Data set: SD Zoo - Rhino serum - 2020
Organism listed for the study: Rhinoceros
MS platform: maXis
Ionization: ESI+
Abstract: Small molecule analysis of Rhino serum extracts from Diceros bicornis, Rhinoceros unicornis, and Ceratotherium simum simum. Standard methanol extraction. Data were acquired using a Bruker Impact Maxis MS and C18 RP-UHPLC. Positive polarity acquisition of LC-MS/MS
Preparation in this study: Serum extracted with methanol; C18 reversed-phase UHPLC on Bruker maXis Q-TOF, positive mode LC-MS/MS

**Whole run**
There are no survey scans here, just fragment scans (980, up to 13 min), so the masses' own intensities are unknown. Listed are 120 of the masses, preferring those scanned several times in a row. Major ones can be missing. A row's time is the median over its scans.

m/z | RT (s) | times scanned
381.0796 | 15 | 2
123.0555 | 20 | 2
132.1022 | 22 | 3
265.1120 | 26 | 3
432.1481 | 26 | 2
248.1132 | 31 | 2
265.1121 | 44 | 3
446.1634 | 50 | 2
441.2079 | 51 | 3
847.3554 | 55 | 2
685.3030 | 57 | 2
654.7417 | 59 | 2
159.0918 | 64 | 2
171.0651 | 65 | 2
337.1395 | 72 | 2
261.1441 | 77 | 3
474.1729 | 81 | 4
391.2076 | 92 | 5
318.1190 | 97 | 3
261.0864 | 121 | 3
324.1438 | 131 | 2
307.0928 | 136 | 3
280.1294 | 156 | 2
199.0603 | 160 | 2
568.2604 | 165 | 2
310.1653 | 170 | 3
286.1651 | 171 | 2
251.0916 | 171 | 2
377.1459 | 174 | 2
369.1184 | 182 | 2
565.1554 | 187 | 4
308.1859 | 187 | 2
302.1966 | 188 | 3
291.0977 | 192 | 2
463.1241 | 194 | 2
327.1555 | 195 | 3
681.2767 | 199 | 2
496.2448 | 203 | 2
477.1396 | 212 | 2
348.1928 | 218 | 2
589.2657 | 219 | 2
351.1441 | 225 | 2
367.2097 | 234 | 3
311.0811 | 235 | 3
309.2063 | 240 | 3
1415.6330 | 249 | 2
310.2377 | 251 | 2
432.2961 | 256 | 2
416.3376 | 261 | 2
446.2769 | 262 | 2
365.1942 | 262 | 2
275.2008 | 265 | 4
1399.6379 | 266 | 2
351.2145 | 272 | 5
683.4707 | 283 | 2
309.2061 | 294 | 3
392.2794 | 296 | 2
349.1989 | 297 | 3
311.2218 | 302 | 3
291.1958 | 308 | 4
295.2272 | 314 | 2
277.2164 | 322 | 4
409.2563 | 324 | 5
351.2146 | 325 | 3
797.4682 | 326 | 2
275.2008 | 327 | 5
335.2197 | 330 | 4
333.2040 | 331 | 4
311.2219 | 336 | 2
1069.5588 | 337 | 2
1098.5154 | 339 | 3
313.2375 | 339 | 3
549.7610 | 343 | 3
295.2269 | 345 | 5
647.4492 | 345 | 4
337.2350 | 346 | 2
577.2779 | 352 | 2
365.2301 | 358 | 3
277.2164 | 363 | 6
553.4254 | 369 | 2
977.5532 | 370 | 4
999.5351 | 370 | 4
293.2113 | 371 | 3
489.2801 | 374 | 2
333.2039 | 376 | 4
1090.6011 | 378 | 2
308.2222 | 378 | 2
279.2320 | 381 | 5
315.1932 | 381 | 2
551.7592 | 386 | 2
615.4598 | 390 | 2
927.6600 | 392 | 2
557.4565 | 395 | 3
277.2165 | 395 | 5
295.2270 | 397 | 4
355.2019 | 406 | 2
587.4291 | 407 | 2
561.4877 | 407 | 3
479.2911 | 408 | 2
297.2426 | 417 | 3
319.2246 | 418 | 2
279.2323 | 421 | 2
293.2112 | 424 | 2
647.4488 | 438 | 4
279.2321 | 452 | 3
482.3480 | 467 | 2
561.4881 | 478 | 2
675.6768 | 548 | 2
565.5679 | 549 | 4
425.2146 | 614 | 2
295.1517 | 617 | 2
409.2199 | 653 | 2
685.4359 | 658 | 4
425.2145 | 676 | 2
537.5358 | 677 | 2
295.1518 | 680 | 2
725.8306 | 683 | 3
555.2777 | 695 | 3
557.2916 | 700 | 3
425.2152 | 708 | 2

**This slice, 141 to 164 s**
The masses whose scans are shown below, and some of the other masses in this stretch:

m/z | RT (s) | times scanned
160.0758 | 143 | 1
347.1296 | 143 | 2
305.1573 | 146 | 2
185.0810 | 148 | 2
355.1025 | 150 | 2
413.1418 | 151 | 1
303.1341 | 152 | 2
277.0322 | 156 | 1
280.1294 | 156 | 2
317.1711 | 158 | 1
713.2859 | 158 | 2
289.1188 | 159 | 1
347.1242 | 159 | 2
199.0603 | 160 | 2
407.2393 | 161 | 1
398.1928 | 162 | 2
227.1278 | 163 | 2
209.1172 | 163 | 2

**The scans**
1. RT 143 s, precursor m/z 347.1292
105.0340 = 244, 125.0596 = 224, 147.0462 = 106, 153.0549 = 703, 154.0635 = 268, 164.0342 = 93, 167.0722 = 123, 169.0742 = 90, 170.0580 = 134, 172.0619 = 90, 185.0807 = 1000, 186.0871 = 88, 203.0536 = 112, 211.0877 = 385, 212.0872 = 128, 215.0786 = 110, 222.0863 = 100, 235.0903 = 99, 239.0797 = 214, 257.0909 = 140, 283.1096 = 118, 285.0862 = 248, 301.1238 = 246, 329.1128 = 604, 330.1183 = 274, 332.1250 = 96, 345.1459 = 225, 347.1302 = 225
Losses from the precursor: CH2O2 to 301.1238. Low-mass fragments fit 172.0619 C8H6N5+, 153.0549 C8H9O3+, 125.0596 C7H9O2+.

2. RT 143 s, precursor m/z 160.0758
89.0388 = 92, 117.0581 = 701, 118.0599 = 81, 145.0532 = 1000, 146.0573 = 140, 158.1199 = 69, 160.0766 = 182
Ion formula C10H10NO+; adduct and structure open.

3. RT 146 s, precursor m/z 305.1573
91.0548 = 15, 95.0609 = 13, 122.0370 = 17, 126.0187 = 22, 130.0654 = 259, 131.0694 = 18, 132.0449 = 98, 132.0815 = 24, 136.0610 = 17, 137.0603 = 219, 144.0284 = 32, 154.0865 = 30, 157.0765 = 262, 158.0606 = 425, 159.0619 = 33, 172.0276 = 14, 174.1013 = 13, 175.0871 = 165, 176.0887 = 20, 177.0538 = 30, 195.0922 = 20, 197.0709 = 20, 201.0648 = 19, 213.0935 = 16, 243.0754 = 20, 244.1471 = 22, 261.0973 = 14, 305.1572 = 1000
Low-mass fragments fit 154.0865 C8H12NO2+, 137.0603 C8H9O2+, 132.0815 C9H10N+, 126.0187 C5H4NO3+.

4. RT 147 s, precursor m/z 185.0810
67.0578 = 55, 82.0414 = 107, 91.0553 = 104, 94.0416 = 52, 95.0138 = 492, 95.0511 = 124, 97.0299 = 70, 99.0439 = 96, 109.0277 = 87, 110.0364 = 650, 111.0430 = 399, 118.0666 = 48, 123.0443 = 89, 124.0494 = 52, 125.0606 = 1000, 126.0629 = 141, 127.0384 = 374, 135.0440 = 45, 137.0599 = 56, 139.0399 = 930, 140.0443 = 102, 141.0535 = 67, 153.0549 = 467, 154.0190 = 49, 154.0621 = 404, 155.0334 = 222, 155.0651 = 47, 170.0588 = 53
Ion C9H13O4+, likely [M+H]+ of C9H12O4; structure open. Class: Phenols.
Chance of each structure for C9H12O4 [M+H]+: 3,4,5-Trimethoxyphenol, COc1cc(O)cc(OC)c1OC 38%; 2,4,5-trimethoxyphenol, COc1cc(OC)c(OC)cc1O 6%; 2,3,5-trimethoxyphenol, COc1cc(O)c(OC)c(OC)c1 6%; something else 50%

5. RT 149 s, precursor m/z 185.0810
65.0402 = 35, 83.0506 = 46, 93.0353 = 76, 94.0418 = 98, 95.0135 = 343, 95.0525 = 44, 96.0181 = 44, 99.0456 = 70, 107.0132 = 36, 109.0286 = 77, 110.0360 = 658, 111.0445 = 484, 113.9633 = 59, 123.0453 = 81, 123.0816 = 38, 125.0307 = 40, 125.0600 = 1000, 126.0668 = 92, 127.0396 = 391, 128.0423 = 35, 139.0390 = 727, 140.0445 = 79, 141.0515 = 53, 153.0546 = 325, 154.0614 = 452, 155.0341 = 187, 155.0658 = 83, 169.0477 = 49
Ion C9H13O4+, likely [M+H]+ of C9H12O4; structure open. Class: Phenols.
Chance of each structure for C9H12O4 [M+H]+: 3,4,5-Trimethoxyphenol, COc1cc(O)cc(OC)c1OC 37%; 2,4,5-trimethoxyphenol, COc1cc(OC)c(OC)cc1O 6%; 2,3,5-trimethoxyphenol, COc1cc(O)c(OC)c(OC)c1 6%; something else 51%

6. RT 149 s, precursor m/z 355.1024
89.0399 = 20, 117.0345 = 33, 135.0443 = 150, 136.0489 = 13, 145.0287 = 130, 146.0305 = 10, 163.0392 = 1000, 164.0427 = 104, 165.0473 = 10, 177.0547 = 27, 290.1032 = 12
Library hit: Chlorogenic Acid; C16H18O9; [M+H]+; O=C(C=Cc1ccc(O)c(O)c1)OC1CC(O)(C(=O)O)CC(O)C1O. The spectrum does not separate it from Cryptochlorogenic acid (O=C(C=Cc1ccc(O)c(O)c1)OC1C(O)CC(O)(C(=O)O)CC1O). Belongs to Organic oxygen compounds > Organooxygen compounds.

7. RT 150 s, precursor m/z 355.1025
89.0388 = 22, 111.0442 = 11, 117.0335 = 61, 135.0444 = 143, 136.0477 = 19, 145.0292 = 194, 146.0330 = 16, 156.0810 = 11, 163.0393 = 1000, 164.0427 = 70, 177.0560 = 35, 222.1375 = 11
Neutral formula C16H18O9 ([M+H]+); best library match Chlorogenic Acid, SMILES O=C(C=Cc1ccc(O)c(O)c1)OC1CC(O)(C(=O)O)CC(O)C1O. Could also be Cryptochlorogenic acid (O=C(C=Cc1ccc(O)c(O)c1)OC1C(O)CC(O)(C(=O)O)CC1O). Class: Organooxygen compounds.

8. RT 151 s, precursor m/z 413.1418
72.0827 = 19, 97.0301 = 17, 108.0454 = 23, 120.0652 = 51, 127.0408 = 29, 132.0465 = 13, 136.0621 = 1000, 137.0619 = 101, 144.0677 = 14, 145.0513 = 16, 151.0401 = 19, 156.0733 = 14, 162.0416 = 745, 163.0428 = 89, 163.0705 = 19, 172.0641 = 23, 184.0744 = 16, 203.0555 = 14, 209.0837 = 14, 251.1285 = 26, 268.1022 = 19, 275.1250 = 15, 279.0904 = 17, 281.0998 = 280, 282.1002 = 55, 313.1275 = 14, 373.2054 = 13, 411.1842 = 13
Level 3: C15H20N6O8 | [M+H]+ | N6-Threonylcarbamoyladenosine or isomer | CC(O)C(NC(=O)Nc1ncnc2c1ncn2C1OC(CO)C(O)C1O)C(=O)O. Class: Nucleosides, nucleotides, and analogues > Purine nucleosides.

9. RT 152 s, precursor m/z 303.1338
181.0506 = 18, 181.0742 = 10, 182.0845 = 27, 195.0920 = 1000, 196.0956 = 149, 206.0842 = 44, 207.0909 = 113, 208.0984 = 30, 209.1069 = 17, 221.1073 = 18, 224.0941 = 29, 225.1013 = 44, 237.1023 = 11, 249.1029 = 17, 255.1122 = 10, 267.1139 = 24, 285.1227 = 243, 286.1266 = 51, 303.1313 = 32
Tentatively Aspergillspin B, OCC(O)C(O)CC(O)c1nccc2c1[nH]c1ccccc12 (C16H18N2O4, [M+H]+). Class: Harmala alkaloids.
Chance of each structure for C16H18N2O4 [M+H]+: Aspergillspin B, OCC(O)C(O)CC(O)c1nccc2c1[nH]c1ccccc12 63%; something else 37%

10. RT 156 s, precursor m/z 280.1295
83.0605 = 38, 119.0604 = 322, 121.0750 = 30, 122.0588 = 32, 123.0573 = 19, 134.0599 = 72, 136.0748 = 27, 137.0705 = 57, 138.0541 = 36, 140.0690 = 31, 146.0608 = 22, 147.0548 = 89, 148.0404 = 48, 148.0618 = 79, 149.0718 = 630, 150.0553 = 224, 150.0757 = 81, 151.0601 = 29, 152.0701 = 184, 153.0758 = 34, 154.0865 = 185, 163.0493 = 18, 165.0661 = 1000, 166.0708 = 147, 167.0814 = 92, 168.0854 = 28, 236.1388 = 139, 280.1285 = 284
Ion formula C13H18N3O4+; adduct and structure open.
Chance of each structure for C13H17N3O4 [M+H]+: Cc1ncc(CO)c(C=NN2CCCC2C(=O)O)c1O (in silico) 12%; something else 88%

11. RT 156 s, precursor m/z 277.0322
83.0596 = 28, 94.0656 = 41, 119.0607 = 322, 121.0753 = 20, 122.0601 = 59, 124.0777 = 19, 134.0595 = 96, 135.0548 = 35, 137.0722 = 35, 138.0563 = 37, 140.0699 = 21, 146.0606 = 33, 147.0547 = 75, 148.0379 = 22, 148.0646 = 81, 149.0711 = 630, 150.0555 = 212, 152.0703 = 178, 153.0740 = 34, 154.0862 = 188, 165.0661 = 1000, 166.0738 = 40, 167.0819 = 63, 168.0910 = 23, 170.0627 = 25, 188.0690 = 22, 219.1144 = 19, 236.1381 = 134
Unassigned.

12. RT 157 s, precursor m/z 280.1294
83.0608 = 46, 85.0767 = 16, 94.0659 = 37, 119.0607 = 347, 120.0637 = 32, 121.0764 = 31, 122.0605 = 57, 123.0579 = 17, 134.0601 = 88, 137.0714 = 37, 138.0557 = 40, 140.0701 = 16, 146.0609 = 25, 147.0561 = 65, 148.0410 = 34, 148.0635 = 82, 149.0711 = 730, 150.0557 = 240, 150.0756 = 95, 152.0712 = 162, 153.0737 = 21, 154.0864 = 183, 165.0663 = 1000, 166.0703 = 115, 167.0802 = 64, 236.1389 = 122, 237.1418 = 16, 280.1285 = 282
Ion formula C13H18N3O4+; adduct and structure open.
Chance of each structure for C13H17N3O4 [M+H]+: Cc1ncc(CO)c(C=NN2CCCC2C(=O)O)c1O (in silico) 12%; something else 88%

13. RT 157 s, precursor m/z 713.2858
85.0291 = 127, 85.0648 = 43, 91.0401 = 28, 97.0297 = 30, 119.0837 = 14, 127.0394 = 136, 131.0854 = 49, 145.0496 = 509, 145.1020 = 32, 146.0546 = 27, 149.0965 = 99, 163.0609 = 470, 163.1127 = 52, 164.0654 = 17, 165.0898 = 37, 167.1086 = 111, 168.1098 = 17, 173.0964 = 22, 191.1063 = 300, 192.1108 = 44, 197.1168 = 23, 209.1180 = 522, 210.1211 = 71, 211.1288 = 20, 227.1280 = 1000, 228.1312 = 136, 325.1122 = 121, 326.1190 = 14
Ion formula probably C30H49O19+.

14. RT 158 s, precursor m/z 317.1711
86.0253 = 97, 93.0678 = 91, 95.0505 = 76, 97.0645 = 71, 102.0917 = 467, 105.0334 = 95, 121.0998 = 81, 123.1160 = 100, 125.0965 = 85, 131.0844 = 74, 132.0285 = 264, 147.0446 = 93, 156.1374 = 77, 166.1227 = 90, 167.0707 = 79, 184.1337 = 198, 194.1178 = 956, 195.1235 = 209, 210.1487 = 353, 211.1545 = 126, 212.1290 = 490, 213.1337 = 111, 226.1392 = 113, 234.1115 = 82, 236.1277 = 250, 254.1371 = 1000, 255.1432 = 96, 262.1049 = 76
Low-mass fragments fit 166.1227 C10H16NO+, 125.0965 C8H13O+, 105.0334 C7H5O+, 102.0917 C5H12NO+.

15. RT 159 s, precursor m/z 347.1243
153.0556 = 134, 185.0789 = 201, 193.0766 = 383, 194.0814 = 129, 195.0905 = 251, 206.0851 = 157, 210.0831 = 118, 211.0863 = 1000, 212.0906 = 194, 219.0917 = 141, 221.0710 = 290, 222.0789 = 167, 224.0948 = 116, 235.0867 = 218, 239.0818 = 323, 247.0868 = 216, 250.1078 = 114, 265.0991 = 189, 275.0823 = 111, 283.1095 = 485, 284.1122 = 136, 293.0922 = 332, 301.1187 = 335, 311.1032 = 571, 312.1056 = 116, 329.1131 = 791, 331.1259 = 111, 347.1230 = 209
Ion C17H19N2O6+, likely [M+H]+ of C17H18N2O6; structure open.

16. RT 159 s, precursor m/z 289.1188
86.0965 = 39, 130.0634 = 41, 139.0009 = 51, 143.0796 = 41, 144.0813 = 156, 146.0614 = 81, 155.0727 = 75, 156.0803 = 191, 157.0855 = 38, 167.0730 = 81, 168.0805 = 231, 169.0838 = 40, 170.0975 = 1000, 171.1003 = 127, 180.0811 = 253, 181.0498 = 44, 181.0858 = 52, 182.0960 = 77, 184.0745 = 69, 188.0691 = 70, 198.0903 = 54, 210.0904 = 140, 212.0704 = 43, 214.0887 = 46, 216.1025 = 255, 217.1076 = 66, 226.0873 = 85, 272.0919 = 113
Ion C15H17N2O4+, likely [M+H]+ of C15H16N2O4; structure open.
Chance of each structure for C15H16N2O4 [M+H]+: O=C(O)CCC1NC(C(=O)O)Cc2c1[nH]c1ccccc21 49%; O=C(O)CCC1(C(=O)O)NCCc2c1[nH]c1ccccc21 9%; something else 42%

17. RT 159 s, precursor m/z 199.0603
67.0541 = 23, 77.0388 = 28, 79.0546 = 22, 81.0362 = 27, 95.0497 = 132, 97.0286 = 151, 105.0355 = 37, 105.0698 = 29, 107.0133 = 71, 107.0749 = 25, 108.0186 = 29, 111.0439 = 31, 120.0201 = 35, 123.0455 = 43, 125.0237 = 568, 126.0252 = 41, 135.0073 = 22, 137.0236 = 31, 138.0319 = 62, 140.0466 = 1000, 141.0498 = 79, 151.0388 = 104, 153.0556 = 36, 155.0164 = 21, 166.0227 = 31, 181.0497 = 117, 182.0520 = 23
Losses from the precursor: H2O to 181.0497. Likely Syringic acid, COc1cc(C(=O)O)cc(OC)c1O (C9H10O5, [M+H]+). Class: Benzene and substituted derivatives.
Chance of each structure for C9H10O5 [M+H]+: Syringic acid, COc1cc(C(=O)O)cc(OC)c1O 72%; something else 28%

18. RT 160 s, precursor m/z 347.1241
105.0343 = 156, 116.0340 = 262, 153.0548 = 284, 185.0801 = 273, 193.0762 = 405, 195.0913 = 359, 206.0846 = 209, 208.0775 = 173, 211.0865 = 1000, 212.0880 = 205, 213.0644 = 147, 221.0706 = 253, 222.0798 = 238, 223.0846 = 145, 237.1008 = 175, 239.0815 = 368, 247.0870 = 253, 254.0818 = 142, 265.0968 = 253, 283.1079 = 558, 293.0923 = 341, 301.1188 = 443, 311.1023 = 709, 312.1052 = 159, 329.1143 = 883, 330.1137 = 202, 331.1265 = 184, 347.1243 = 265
Ion C17H19N2O6+, likely [M+H]+ of C17H18N2O6; structure open.
Chance of each structure for C17H18N2O6 [M+H]+: O=C(O)c1cc2c([nH]c3ccccc32)c(C(O)CC(O)C(O)CO)n1 (in silico) 14%; something else 86%

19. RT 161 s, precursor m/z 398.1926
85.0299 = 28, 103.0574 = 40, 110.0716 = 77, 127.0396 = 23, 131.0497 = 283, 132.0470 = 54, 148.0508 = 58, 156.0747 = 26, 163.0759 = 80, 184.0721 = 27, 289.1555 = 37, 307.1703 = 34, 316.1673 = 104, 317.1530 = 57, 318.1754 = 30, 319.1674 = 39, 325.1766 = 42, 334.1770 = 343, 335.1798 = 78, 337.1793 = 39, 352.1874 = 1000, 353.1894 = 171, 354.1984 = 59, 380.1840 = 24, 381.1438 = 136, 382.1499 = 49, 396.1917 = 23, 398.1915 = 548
Losses from the precursor: CH2O2 to 352.1874, CH2O2 + H2O to 334.1770. Low-mass fragments fit 110.0716 C5H8N3+. Candidate ion formulas, none certain: C18H28N3O7+ 0.91. The first would be C18H27N3O7 as [M+H]+.

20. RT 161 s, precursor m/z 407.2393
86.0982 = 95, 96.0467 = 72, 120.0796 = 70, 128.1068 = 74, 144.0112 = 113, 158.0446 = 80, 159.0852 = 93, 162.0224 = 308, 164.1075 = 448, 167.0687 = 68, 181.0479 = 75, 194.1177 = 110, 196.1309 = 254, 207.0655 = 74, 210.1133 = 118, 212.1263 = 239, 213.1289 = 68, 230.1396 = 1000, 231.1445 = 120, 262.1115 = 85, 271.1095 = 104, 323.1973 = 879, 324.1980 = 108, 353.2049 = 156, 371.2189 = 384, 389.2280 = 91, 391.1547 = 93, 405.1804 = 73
Losses from the precursor: 2 H2O to 371.2189. Ion formula probably C18H35N2O8+.

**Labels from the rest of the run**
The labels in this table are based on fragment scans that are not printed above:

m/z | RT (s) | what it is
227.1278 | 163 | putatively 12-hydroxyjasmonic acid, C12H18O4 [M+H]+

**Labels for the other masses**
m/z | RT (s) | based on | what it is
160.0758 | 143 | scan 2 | C10H10NO+
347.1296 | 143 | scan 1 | unknown
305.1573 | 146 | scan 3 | unknown
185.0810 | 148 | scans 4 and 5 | probably C9H12O4 [M+H]+
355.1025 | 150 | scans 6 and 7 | putatively Chlorogenic Acid or an isomer, C16H18O9 [M+H]+
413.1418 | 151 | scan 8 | tentatively N6-Threonylcarbamoyladenosine or an isomer, C15H20N6O8 [M+H]+
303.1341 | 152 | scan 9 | tentatively Aspergillspin B, C16H18N2O4 [M+H]+
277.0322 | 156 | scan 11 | unknown
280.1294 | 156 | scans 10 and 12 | C13H18N3O4+
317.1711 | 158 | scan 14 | unknown
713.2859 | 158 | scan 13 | tentatively C30H49O19+
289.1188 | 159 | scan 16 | probably C15H16N2O4 [M+H]+
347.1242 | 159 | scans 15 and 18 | probably C17H18N2O6 [M+H]+
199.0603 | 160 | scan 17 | likely Syringic acid, C9H10O5 [M+H]+
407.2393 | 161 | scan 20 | tentatively C18H35N2O8+
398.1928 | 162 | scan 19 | unknown
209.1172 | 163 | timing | probably [M+H-H2O]+ of the molecule that gives 227.1278 (putatively 12-hydroxyjasmonic acid)

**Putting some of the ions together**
- At 163 s, 2 masses probably come from one molecule, putatively 12-hydroxyjasmonic acid (C12H18O4): 227.1278 [M+H]+ and 209.1172 [M+H-H2O]+.